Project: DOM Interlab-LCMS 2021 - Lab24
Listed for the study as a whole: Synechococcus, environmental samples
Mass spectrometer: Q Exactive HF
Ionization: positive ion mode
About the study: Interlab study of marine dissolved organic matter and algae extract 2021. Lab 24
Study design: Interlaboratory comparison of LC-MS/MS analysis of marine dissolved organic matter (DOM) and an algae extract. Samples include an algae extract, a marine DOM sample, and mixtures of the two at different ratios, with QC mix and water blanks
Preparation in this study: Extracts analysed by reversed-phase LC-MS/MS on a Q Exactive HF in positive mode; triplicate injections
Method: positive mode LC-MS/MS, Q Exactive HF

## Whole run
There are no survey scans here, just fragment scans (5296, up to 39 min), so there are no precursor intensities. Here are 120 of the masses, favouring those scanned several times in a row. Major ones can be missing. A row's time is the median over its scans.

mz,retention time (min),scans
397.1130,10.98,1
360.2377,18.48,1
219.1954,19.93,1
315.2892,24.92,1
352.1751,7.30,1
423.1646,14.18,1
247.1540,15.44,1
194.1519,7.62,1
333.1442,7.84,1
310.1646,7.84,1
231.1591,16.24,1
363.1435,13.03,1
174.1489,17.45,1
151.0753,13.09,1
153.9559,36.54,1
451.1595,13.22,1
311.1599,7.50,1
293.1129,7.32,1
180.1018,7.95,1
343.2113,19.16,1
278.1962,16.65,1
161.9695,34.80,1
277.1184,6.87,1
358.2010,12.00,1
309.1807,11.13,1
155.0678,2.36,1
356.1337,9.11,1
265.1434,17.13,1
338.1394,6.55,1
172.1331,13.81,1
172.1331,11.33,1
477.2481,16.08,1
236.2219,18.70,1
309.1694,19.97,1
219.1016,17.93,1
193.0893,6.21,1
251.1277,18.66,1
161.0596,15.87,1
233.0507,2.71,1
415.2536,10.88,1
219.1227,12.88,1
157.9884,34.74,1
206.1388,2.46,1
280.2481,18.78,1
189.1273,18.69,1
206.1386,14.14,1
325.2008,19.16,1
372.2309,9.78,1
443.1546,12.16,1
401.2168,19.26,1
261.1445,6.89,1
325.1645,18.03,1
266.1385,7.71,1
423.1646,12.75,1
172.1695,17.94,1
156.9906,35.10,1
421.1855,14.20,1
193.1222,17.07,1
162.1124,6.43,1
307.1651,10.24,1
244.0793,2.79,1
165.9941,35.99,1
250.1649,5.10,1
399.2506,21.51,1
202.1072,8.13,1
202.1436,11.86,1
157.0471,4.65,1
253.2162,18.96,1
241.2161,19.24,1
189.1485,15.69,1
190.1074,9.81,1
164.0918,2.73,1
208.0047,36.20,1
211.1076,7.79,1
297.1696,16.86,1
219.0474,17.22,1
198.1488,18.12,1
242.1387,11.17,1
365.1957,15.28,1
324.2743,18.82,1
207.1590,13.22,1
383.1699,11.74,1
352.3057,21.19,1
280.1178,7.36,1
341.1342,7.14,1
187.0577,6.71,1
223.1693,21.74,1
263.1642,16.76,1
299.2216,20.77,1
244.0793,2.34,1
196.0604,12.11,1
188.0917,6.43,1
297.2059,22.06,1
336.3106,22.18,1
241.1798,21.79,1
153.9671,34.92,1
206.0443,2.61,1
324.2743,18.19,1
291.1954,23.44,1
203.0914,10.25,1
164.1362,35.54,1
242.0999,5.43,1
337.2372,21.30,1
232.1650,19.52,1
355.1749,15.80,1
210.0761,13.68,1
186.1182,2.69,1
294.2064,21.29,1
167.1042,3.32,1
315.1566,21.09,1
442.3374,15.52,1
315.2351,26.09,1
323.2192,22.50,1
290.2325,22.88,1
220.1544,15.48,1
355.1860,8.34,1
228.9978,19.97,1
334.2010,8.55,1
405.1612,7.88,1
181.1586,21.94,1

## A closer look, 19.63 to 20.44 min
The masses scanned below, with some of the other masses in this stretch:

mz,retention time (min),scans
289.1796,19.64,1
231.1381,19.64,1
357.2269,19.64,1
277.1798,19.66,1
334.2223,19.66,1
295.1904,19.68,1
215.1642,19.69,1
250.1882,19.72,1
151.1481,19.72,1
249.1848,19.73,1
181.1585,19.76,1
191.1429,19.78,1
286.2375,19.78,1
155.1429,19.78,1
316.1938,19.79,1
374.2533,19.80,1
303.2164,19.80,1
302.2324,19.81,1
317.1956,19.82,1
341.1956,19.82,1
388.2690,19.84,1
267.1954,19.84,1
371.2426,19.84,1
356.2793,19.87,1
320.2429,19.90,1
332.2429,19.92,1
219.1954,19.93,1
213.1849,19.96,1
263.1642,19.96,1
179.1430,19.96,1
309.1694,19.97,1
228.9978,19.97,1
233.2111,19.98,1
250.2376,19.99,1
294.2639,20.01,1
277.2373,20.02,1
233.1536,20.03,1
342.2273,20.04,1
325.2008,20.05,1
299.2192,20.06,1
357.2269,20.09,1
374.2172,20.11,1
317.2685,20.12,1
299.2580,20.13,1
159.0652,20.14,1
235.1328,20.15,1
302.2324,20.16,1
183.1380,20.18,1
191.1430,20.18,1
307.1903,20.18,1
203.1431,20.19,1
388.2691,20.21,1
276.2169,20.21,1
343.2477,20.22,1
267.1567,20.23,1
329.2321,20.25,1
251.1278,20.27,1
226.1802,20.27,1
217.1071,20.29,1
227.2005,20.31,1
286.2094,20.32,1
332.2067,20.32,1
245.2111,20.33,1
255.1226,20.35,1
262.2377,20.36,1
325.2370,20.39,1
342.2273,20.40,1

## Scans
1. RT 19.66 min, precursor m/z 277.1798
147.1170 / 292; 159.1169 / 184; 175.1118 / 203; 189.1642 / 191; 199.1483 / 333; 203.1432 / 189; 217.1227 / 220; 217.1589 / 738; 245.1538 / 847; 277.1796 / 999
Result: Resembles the [M+H-2H2O]+ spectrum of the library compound (COC(=O)C1=CC(O)C23OOC1CC2(C)CCC3C(C)C, m/z 261.1485); the precursor differs by +CH4. That gives C17H25O3+. Treat the relationship as a lead only.
Peak assignments: 147.1170 C11H15+ loss of C6H10O3 | 159.1169 C12H15+ loss of C5H10O3 | 175.1118 C12H15O+ loss of C5H10O2 | 189.1642 C14H21+ loss of C3H4O3 | 199.1483 C15H19+ loss of C2H6O3 | 203.1432 C14H19O+ loss of C3H6O2 | 217.1589 C15H21O+ loss of C2H4O2 | 245.1538 C16H21O2+ loss of CH4O | 277.1796 C17H25O3+ precursor

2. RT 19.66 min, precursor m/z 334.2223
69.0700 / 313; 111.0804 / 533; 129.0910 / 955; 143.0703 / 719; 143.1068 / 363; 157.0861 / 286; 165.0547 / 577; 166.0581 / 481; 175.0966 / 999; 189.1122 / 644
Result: C16H32NO6+; most likely C16H28O6 as [M+NH4]+. No structure assigned.
Peak assignments: 69.0700 C5H9+ | 111.0804 C7H11O+ | 129.0910 C7H13O2+ | 143.0703 C7H11O3+ loss of C9H21NO3 | 143.1068 C8H15O2+ loss of C8H17NO4 | 157.0861 C8H13O3+ loss of C8H19NO3 | 165.0547 C9H9O3+ | 175.0966 C8H15O4+ loss of C8H17NO2 | 189.1122 C9H17O4+ loss of C7H15NO2

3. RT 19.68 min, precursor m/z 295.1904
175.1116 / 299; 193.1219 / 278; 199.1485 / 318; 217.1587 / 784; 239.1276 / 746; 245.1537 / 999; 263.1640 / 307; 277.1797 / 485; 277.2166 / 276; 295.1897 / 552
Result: C17H27O4+; most likely C17H26O4 as [M+H]+. No structure assigned.
Peak assignments: 175.1116 C12H15O+ loss of C5H12O3 | 193.1219 C12H17O2+ loss of C5H10O2 | 199.1485 C15H19+ | 217.1587 C15H21O+ loss of C2H6O3 | 239.1276 C13H19O4+ loss of C4H8 | 245.1537 C16H21O2+ | 263.1640 C16H23O3+ loss of CH4O | 277.1797 C17H25O3+ loss of H2O | 295.1897 C17H27O4+ precursor

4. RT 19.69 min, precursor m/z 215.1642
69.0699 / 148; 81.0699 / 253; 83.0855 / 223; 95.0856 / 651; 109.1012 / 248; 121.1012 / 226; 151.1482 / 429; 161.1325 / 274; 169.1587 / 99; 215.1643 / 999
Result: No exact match. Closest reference: Dodecanedioic acid, O=C(O)CCCCCCCCCCC(=O)O ([M+H-H2O]+ 213.1485), shifted by +2.0157 (+H2). Ion formula C12H23O3+. Likely change: two more hydrogens (a reduced form). The formula is firmer than the structure.
Peak assignments: 69.0699 C5H9+ loss of C7H14O3 | 81.0699 C6H9+ loss of C6H14O3 | 83.0855 C6H11+ loss of C6H12O3 | 95.0856 C7H11+ loss of C5H12O3 | 109.1012 C8H13+ loss of C4H10O3 | 121.1012 C9H13+ | 151.1482 C11H19+ loss of CH2O2 + H2O | 161.1325 C12H17+ loss of 3 H2O | 169.1587 C11H21O+ loss of CH2O2 | 215.1643 C12H23O3+ precursor

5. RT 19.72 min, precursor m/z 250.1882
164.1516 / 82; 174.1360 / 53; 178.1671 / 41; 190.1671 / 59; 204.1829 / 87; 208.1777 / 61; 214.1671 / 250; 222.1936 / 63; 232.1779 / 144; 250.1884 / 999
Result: Ion formula C16H25O2+; adduct and structure open. The selected precursor is its M+1 isotope peak.

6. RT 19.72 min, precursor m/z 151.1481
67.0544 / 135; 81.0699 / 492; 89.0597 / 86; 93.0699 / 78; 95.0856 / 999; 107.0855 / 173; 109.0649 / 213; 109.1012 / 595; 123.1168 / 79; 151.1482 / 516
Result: Ion formula C11H19+; adduct and structure open.
Peak assignments: 67.0544 C5H7+ loss of C6H12 | 81.0699 C6H9+ loss of C5H10 | 93.0699 C7H9+ loss of C4H10 | 95.0856 C7H11+ loss of C4H8 | 107.0855 C8H11+ loss of C3H8 | 109.1012 C8H13+ loss of C3H6 | 123.1168 C9H15+ loss of C2H4 | 151.1482 C11H19+ precursor

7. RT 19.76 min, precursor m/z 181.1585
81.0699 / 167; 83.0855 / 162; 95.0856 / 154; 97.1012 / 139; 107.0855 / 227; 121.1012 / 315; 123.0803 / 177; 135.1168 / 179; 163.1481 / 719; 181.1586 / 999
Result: Ion formula C12H21O+; adduct and structure open.
Peak assignments: 81.0699 C6H9+ loss of C6H12O | 83.0855 C6H11+ loss of C6H10O | 95.0856 C7H11+ loss of C5H10O | 97.1012 C7H13+ loss of C5H8O | 107.0855 C8H11+ loss of C4H10O | 121.1012 C9H13+ loss of C3H8O | 123.0803 C8H11O+ loss of C4H10 | 135.1168 C10H15+ loss of C2H6O | 163.1481 C12H19+ loss of H2O | 181.1586 C12H21O+ precursor

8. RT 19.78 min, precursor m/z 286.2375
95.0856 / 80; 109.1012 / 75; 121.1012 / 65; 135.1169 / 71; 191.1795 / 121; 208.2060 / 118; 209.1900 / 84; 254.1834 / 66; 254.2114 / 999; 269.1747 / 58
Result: C16H32NO3+; most likely C16H31NO3 as [M+H]+. No structure assigned.
Peak assignments: 95.0856 C7H11+ loss of C9H21NO3 | 109.1012 C8H13+ loss of C8H19NO3 | 121.1012 C9H13+ | 135.1169 C10H15+ | 191.1795 C14H23+ | 208.2060 C14H26N+ loss of C2H6O3 | 209.1900 C14H25O+ loss of C2H7NO2 | 254.2114 C15H28NO2+ loss of CH4O

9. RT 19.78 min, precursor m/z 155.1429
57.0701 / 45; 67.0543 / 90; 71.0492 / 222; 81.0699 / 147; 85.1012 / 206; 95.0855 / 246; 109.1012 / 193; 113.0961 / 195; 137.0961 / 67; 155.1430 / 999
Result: Ion formula C10H19O+; adduct and structure open. Possibly formed in the source.
Peak assignments: 57.0701 C4H9+ loss of C6H10O | 67.0543 C5H7+ loss of C5H12O | 71.0492 C4H7O+ loss of C6H12 | 81.0699 C6H9+ loss of C4H10O | 85.1012 C6H13+ loss of C4H6O | 95.0855 C7H11+ loss of C3H8O | 109.1012 C8H13+ loss of C2H6O | 113.0961 C7H13O+ loss of C3H6 | 155.1430 C10H19O+ precursor

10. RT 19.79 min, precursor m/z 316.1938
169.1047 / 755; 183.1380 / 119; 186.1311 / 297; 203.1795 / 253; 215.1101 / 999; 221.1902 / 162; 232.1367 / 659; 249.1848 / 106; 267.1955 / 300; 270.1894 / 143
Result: C16H30NO3S+; most likely C16H29NO3S as [M+H]+. No structure assigned.
Peak assignments: 169.1047 C10H17S+ loss of C6H13NO3 | 183.1380 C11H19O2+ loss of C5H11NOS | 186.1311 C10H20NS+ loss of C6H10O3 | 203.1795 C15H23+ | 215.1101 C11H19O2S+ loss of C5H11NO | 221.1902 C15H25O+ loss of CH5NO2S | 232.1367 C11H22NO2S+ loss of C5H8O | 249.1848 C16H25O2+ | 267.1955 C16H27O3+ loss of H3NS | 270.1894 C15H28NOS+ loss of CH2O2

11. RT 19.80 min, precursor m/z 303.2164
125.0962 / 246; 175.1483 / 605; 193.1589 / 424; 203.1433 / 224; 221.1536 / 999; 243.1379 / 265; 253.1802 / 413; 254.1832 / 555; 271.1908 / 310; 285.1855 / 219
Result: C16H31O5+; most likely C16H30O5 as [M+H]+. No structure assigned.
Peak assignments: 125.0962 C8H13O+ loss of C8H18O4 | 175.1483 C13H19+ | 193.1589 C13H21O+ | 203.1433 C14H19O+ | 221.1536 C14H21O2+ | 253.1802 C15H25O3+ | 271.1908 C15H27O4+ loss of CH4O

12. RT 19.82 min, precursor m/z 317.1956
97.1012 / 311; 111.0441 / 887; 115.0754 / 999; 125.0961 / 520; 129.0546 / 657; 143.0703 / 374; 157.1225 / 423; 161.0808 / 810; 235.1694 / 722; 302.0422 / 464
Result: C16H29O6+; most likely C16H28O6 as [M+H]+. No structure assigned.
Peak assignments: 97.1012 C7H13+ | 111.0441 C6H7O2+ | 115.0754 C6H11O2+ | 125.0961 C8H13O+ loss of C8H16O5 | 129.0546 C6H9O3+ loss of C10H20O3 | 143.0703 C7H11O3+ loss of C9H18O3 | 157.1225 C9H17O2+ loss of C7H12O4 | 161.0808 C7H13O4+ loss of C9H16O2 | 235.1694 C15H23O2+

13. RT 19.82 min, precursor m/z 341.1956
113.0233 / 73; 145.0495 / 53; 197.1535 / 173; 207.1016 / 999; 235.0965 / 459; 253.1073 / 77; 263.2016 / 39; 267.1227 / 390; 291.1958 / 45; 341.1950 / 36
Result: C18H29O6+; most likely C18H28O6 as [M+H]+. No structure assigned.
Peak assignments: 113.0233 C5H5O3+ | 145.0495 C6H9O4+ loss of C12H20O2 | 197.1535 C12H21O2+ loss of C6H8O4 | 207.1016 C12H15O3+ loss of C6H14O3 | 253.1073 C13H17O5+ loss of C5H12O | 267.1227 C14H19O5+ loss of C4H10O | 341.1950 C18H29O6+ precursor

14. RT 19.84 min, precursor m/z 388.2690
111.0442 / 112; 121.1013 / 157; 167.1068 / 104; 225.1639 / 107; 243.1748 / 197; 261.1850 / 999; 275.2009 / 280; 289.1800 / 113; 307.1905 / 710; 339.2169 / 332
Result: C20H38NO6+; most likely C20H34O6 as [M+NH4]+. No structure assigned.
Peak assignments: 111.0442 C6H7O2+ | 121.1013 C9H13+ | 167.1068 C10H15O2+ | 225.1639 C17H21+ | 243.1748 C17H23O+ | 261.1850 C17H25O2+ | 275.2009 C18H27O2+ | 289.1800 C18H25O3+ | 307.1905 C18H27O4+ | 339.2169 C19H31O5+

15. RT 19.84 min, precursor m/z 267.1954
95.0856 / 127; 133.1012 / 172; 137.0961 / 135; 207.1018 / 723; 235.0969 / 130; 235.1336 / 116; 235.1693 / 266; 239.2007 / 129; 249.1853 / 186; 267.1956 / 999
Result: Ion formula C16H27O3+; adduct and structure open.
Peak assignments: 95.0856 C7H11+ loss of C9H16O3 | 133.1012 C10H13+ loss of C6H14O3 | 137.0961 C9H13O+ loss of C7H14O2 | 235.1693 C15H23O2+ loss of CH4O | 239.2007 C15H27O2+ loss of CO | 249.1853 C16H25O2+ loss of H2O | 267.1956 C16H27O3+ precursor

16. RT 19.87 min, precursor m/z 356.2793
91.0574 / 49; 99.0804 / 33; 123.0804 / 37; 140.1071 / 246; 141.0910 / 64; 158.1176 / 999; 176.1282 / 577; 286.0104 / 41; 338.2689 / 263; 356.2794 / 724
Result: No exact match. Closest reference: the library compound, CC(C)CC1NC(=O)CCCCCCCC(C)OC(=O)CC1O ([M+H]+ 328.2482), shifted by +28.0313 (+C2H4). That gives C20H37NO4 ([M+H]+). The scaffold is a hypothesis.
Peak assignments: 123.0804 C8H11O+ | 140.1071 C8H14NO+ | 158.1176 C8H16NO2+ loss of C12H22O2 | 176.1282 C8H18NO3+ loss of C12H20O | 338.2689 C20H36NO3+ loss of H2O | 356.2794 C20H38NO4+ precursor

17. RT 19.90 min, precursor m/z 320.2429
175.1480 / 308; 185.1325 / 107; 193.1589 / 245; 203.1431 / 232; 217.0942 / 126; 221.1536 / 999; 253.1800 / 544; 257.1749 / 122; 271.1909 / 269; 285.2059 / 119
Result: C16H34NO5+; most likely C16H30O5 as [M+NH4]+. No structure assigned.
Peak assignments: 175.1480 C13H19+ | 193.1589 C13H21O+ | 203.1431 C14H19O+ | 221.1536 C14H21O2+ | 253.1800 C15H25O3+ | 257.1749 C14H25O4+ | 271.1909 C15H27O4+ | 285.2059 C16H29O4+ loss of H2O + NH3

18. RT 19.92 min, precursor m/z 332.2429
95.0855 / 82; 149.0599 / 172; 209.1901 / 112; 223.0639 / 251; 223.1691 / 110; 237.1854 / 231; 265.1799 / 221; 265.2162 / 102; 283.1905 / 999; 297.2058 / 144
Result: C17H34NO5+; most likely C17H30O5 as [M+NH4]+. No structure assigned.
Peak assignments: 95.0855 C7H11+ | 149.0599 C9H9O2+ | 209.1901 C14H25O+ loss of C3H9NO4 | 223.1691 C14H23O2+ | 237.1854 C15H25O2+ | 265.1799 C16H25O3+ | 283.1905 C16H27O4+ | 297.2058 C17H29O4+ loss of H2O + NH3

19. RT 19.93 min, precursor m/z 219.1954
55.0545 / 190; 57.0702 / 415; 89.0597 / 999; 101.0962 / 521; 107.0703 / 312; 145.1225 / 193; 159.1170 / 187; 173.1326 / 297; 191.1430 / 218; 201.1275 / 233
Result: C12H27O3+; most likely C12H26O3 as [M+H]+. No structure assigned. Class: Organooxygen compounds.
Peak assignments: 55.0545 C4H7+ | 57.0702 C4H9+ loss of C8H18O3 | 101.0962 C6H13O+ loss of C6H14O2 | 107.0703 C4H11O3+ loss of C8H16 | 145.1225 C8H17O2+ loss of C4H10O

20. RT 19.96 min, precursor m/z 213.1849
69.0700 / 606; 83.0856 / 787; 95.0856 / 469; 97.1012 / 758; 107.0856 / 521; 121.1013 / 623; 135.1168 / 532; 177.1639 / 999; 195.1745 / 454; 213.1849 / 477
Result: Ion formula C13H25O2+; adduct and structure open.
Peak assignments: 69.0700 C5H9+ loss of C8H16O2 | 83.0856 C6H11+ loss of C7H14O2 | 95.0856 C7H11+ loss of C6H14O2 | 97.1012 C7H13+ loss of C6H12O2 | 107.0856 C8H11+ | 135.1168 C10H15+ | 177.1639 C13H21+ loss of 2 H2O | 195.1745 C13H23O+ loss of H2O | 213.1849 C13H25O2+ precursor

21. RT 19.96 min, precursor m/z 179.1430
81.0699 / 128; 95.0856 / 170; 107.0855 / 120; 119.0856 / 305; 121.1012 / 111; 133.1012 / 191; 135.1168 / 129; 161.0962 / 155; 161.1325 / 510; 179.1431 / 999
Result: Ion formula C12H19O+; adduct and structure open.
Peak assignments: 81.0699 C6H9+ loss of C6H10O | 95.0856 C7H11+ loss of C5H8O | 107.0855 C8H11+ loss of C4H8O | 119.0856 C9H11+ loss of C3H8O | 121.1012 C9H13+ loss of C3H6O | 133.1012 C10H13+ loss of C2H6O | 135.1168 C10H15+ loss of C2H4O | 161.1325 C12H17+ loss of H2O | 179.1431 C12H19O+ precursor

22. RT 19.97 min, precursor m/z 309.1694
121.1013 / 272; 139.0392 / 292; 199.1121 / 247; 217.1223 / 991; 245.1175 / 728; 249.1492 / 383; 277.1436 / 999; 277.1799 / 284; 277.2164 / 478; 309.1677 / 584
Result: Tentative formulas, best first: C17H25O5+ 0.89. The first would be C17H24O5 as [M+H]+. Assuming C17H25O5+: assigned ions: 277.1436 C16H21O4+, 249.1492 C15H21O3+, 245.1175 C15H17O3+, 217.1223 C14H17O2+, 199.1121 C14H15O+, 139.0392 C7H7O3+, 121.1013 C9H13+. Losses from the precursor: CH4O to 277.1436, C2H4O2 to 249.1492.

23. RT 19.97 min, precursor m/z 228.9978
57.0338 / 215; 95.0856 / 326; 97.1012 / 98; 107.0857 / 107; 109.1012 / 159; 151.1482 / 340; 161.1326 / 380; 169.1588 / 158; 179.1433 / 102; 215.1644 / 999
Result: Unknown.

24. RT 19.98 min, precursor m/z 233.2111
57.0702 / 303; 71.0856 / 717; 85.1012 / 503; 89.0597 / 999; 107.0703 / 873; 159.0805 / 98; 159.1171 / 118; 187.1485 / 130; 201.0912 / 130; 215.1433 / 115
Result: C13H29O3+; most likely C13H28O3 as [M+H]+. No structure assigned. Class: Organooxygen compounds.
Peak assignments: 57.0702 C4H9+ loss of C9H20O3 | 71.0856 C5H11+ loss of C8H18O3 | 85.1012 C6H13+ loss of C7H16O3 | 107.0703 C4H11O3+ loss of C9H18
Possible structures for C13H28O3 [M+H]+ (probability): 33% 2-(2-nonoxyethoxy)ethanol, CCCCCCCCCOCCOCCO | 3% 2-[2-(7-methyloctoxy)ethoxy]ethanol, CC(C)CCCCCCOCCOCCO | 64% none of these

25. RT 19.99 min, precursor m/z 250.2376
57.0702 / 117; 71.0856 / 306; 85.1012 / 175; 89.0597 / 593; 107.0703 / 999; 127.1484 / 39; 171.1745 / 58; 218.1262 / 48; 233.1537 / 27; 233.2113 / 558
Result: Appears at about the same time as scan 24, and the two masses fit one molecule, C13H28O3, as [M+H]+ there and [M+NH4]+ here. The ion is then C13H32NO3+.
Peak assignments: 57.0702 C4H9+ | 71.0856 C5H11+ | 85.1012 C6H13+ | 107.0703 C4H11O3+ loss of C9H21N | 171.1745 C11H23O+ | 233.2113 C13H29O3+ loss of NH3
Possible structures for C13H28O3 [M+NH4]+ (probability): 41% 2-(2-nonoxyethoxy)ethanol, CCCCCCCCCOCCOCCO | 9% 2-[2-(7-methyloctoxy)ethoxy]ethanol, CC(C)CCCCCCOCCOCCO | 4% 2-[2-(6-methyloctoxy)ethoxy]ethanol, CCC(C)CCCCCOCCOCCO | 46% none of these

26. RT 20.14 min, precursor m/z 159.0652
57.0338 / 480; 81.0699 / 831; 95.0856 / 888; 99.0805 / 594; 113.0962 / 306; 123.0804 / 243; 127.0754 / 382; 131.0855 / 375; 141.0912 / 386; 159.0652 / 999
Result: C7H11O4+; most likely C7H10O4 as [M+H]+. No structure assigned.
Peak assignments: 57.0338 C3H5O+ loss of C4H6O3 | 81.0699 C6H9+ loss of CH2O4 | 159.0652 C7H11O4+ precursor

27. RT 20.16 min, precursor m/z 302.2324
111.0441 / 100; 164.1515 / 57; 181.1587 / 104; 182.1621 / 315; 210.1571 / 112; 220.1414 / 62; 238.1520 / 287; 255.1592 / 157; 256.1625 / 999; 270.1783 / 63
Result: Ion formula C16H32NO4+; adduct and structure open. A better scan would help confirm this. Some main peaks are unassigned, so the spectrum may be mixed.

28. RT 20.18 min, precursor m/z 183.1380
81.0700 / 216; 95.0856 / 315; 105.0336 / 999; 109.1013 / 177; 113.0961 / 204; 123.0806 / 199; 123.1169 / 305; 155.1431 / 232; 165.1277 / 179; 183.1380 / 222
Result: C11H19O2+; most likely C11H18O2 as [M+H]+. No structure assigned.
Peak assignments: 81.0700 C6H9+ loss of C5H10O2 | 95.0856 C7H11+ loss of C4H8O2 | 109.1013 C8H13+ loss of C3H6O2 | 113.0961 C7H13O+ loss of C4H6O | 123.0806 C8H11O+ loss of C3H8O | 123.1169 C9H15+ loss of C2H4O2 | 155.1431 C10H19O+ loss of CO | 165.1277 C11H17O+ loss of H2O | 183.1380 C11H19O2+ precursor

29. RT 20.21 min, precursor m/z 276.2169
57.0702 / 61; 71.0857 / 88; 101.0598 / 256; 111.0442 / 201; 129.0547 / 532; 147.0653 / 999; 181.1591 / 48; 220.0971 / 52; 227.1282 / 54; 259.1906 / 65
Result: [M+NH4]+ of C14H26O4; a weak lead is Mono(2-ethylhexyl) adipate, CCCCC(CC)COC(=O)CCCCC(=O)O or something close to it.
Peak assignments: 57.0702 C4H9+ | 71.0857 C5H11+ | 101.0598 C5H9O2+ loss of C9H21NO2 | 111.0442 C6H7O2+ | 129.0547 C6H9O3+ | 147.0653 C6H11O4+ loss of C8H19N | 181.1591 C12H21O+ | 259.1906 C14H27O4+ loss of NH3
Possible structures for C14H26O4 [M+NH4]+ (probability): 26% Mono(2-ethylhexyl) adipate, CCCCC(CC)COC(=O)CCCCC(=O)O | 74% none of these

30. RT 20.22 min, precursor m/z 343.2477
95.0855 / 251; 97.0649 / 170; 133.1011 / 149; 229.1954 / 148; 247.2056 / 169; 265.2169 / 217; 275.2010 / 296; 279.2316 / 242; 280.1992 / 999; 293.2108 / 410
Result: C19H35O5+; most likely C19H34O5 as [M+H]+. No structure assigned.
Peak assignments: 95.0855 C7H11+ | 97.0649 C6H9O+ | 133.1011 C10H13+ | 229.1954 C17H25+ | 247.2056 C17H27O+ | 265.2169 C17H29O2+ loss of C2H6O3 | 275.2010 C18H27O2+ | 279.2316 C18H31O2+ loss of CH2O2 + H2O | 293.2108 C18H29O3+

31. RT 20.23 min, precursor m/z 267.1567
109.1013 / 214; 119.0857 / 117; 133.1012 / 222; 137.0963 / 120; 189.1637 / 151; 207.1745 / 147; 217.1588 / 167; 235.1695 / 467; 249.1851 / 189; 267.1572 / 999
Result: C13H24NaO4+; most likely C13H24O4 as [M+Na]+. No structure assigned. Another ion of the same compound would help confirm this.
Peak assignments: 109.1013 C8H13+ loss of C5H11NaO4 | 119.0857 C9H11+ | 133.1012 C10H13+ | 137.0963 C9H13O+ | 267.1572 C13H24NaO4+ precursor

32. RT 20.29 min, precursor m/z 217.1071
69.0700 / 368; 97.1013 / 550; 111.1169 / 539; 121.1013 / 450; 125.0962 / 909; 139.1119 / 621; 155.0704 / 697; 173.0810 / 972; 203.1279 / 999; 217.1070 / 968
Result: Ion formula C10H17O5+; adduct and structure open.
Peak assignments: 69.0700 C5H9+ loss of C5H8O5 | 97.1013 C7H13+ loss of C3H4O5 | 111.1169 C8H15+ loss of C2H2O5 | 121.1013 C9H13+ loss of CH4O5 | 125.0962 C8H13O+ loss of C2H4O4 | 139.1119 C9H15O+ loss of CH2O4 | 155.0704 C8H11O3+ loss of C2H6O2 | 173.0810 C8H13O4+ loss of C2H4O | 217.1070 C10H17O5+ precursor

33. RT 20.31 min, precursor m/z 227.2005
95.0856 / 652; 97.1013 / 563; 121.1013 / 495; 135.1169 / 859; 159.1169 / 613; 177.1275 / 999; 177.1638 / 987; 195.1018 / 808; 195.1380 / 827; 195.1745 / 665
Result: Ion formula C14H27O2+; adduct and structure open.
Peak assignments: 95.0856 C7H11+ loss of C7H16O2 | 97.1013 C7H13+ loss of C7H14O2 | 121.1013 C9H13+ | 177.1638 C13H21+ | 195.1745 C13H23O+ loss of CH4O

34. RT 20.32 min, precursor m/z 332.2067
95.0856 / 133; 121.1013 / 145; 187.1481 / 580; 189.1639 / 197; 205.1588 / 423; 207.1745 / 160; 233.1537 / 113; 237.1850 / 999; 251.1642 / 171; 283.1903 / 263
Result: Best ion formula, uncertain: C16H30NO6+.
Peak assignments: 95.0856 C7H11+ | 121.1013 C9H13+ | 187.1481 C14H19+ | 189.1639 C14H21+ | 205.1588 C14H21O+ | 207.1745 C14H23O+ loss of C2H7NO5 | 233.1537 C15H21O2+ | 237.1850 C15H25O2+ loss of CH5NO4 | 251.1642 C15H23O3+

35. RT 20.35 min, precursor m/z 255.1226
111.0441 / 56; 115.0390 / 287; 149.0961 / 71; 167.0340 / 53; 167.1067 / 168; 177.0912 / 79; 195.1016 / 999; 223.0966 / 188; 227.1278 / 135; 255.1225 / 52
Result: C13H19O5+; most likely C13H18O5 as [M+H]+. No structure assigned.
Peak assignments: 111.0441 C6H7O2+ loss of C7H12O3 | 115.0390 C5H7O3+ loss of C8H12O2 | 149.0961 C10H13O+ loss of C3H6O4 | 167.0340 C8H7O4+ loss of C5H12O | 167.1067 C10H15O2+ loss of C3H4O3 | 177.0912 C11H13O2+ loss of C2H6O3 | 195.1016 C11H15O3+ loss of C2H4O2 | 223.0966 C12H15O4+ loss of CH4O | 227.1278 C12H19O4+ loss of CO | 255.1225 C13H19O5+ precursor

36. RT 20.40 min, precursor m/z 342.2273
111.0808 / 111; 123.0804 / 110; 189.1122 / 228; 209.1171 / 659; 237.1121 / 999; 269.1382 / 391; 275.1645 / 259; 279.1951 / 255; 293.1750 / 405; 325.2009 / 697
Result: C18H32NO5+; most likely C18H28O5 as [M+NH4]+. No structure assigned.
Peak assignments: 111.0808 C7H11O+ | 123.0804 C8H11O+ | 189.1122 C9H17O4+ loss of C9H15NO | 209.1171 C12H17O3+ loss of C6H15NO2 | 269.1382 C14H21O5+ loss of C4H11N | 275.1645 C17H23O3+ | 279.1951 C17H27O3+ loss of CH5NO2 | 293.1750 C17H25O4+ | 325.2009 C18H29O5+ loss of NH3

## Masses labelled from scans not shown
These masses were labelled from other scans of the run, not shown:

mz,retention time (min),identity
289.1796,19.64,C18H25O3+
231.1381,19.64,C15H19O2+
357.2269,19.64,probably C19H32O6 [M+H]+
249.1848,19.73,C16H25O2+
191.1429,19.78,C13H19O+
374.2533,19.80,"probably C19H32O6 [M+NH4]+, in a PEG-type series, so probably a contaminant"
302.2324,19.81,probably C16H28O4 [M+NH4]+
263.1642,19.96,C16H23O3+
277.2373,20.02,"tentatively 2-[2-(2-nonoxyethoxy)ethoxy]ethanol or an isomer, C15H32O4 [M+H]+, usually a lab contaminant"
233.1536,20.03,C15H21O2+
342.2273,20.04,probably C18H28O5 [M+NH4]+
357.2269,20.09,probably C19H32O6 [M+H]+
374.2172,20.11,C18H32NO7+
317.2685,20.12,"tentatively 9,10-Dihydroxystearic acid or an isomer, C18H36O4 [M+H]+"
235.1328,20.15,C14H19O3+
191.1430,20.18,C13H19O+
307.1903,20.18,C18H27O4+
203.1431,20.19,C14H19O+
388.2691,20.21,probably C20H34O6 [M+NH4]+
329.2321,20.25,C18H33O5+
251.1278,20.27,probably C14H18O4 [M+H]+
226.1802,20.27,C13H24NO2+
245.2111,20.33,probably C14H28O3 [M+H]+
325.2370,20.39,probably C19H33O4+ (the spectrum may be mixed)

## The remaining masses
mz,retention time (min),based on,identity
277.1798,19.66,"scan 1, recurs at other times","C17H25O3+ (perhaps background, or a peak's tail)"
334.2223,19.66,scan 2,probably C16H28O6 [M+NH4]+
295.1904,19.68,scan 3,probably C17H26O4 [M+H]+
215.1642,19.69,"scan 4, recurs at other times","C12H23O3+ (perhaps background, or a peak's tail)"
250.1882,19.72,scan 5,perhaps an isotope peak of C16H25O2+
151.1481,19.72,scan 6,C11H19+
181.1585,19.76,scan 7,C12H21O+
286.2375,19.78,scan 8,probably C16H31NO3 [M+H]+
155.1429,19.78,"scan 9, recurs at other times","C10H19O+ (perhaps background, or a peak's tail)"
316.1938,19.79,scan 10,probably C16H29NO3S [M+H]+
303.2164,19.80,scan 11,probably C16H30O5 [M+H]+
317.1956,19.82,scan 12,probably C16H28O6 [M+H]+
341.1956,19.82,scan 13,probably C18H28O6 [M+H]+
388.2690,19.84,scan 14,probably C20H34O6 [M+NH4]+
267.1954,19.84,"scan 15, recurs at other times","C16H27O3+ (perhaps background, or a peak's tail)"
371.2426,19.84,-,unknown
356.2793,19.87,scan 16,probably C20H37NO4 [M+H]+
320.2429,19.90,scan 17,probably C16H30O5 [M+NH4]+
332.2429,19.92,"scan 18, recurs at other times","probably C17H30O5 [M+NH4]+ (perhaps background, or a peak's tail)"
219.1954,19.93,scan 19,probably C12H26O3 [M+H]+
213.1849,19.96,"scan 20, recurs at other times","C13H25O2+ (perhaps background, or a peak's tail)"
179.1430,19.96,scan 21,C12H19O+
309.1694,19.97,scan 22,unknown
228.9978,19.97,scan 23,unknown
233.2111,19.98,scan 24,probably C13H28O3 [M+H]+
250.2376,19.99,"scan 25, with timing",probably [M+NH4]+ of the molecule that gives 233.2111 (C13H28O3)
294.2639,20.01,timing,"probably [M+NH4]+ of the molecule that gives 277.2373 (tentatively 2-[2-(2-nonoxyethoxy)ethoxy]ethanol or an isomer), usually a lab contaminant"
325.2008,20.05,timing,probably [M+H]+ of the molecule that gives 342.2273 (C18H28O5)
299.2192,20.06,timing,"probably [M+Na]+ of the molecule that gives 277.2373 (tentatively 2-[2-(2-nonoxyethoxy)ethoxy]ethanol or an isomer), usually a lab contaminant"
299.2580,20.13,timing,"probably [M+H-H2O]+ of the molecule that gives 317.2685 (tentatively 9,10-Dihydroxystearic acid or an isomer)"
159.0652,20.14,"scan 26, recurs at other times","probably C7H10O4 [M+H]+ (perhaps background, or a peak's tail)"
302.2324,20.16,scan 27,probably C16H32NO4+ (the spectrum may be mixed)
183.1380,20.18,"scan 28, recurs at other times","probably C11H18O2 [M+H]+ (perhaps background, or a peak's tail)"
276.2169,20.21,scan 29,"tentatively Mono(2-ethylhexyl) adipate or an isomer, C14H26O4 [M+NH4]+, usually a lab contaminant"
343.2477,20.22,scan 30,probably C19H34O5 [M+H]+
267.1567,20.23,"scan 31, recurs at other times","probably C13H24O4 [M+Na]+ (perhaps background, or a peak's tail)"
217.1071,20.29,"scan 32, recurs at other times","C10H17O5+ (perhaps background, or a peak's tail)"
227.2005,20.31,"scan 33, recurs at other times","C14H27O2+ (perhaps background, or a peak's tail)"
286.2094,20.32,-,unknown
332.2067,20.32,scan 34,tentatively C16H30NO6+
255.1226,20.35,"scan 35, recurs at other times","probably C13H18O5 [M+H]+ (perhaps background, or a peak's tail)"
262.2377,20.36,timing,probably [M+NH4]+ of the molecule that gives 245.2111 (C14H28O3)
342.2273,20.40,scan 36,probably C18H28O5 [M+NH4]+

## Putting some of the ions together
- At 19.98 min, 2 masses probably come from one molecule, C13H28O3: 233.2111 [M+H]+ and 250.2376 [M+NH4]+.
- At 20.02 min, 3 masses probably come from one molecule, tentatively 2-[2-(2-nonoxyethoxy)ethoxy]ethanol or an isomer (C15H32O4), usually a lab contaminant: 277.2373 [M+H]+, 299.2192 [M+Na]+ and 294.2639 [M+NH4]+.
- At 20.04 min, 2 masses probably come from one molecule, C18H28O5: 342.2273 [M+NH4]+ and 325.2008 [M+H]+.
- At 20.12 min, 2 masses probably come from one molecule, tentatively 9,10-Dihydroxystearic acid or an isomer (C18H36O4): 317.2685 [M+H]+ and 299.2580 [M+H-H2O]+.
- At 20.33 min, 2 masses probably come from one molecule, C14H28O3: 245.2111 [M+H]+ and 262.2377 [M+NH4]+.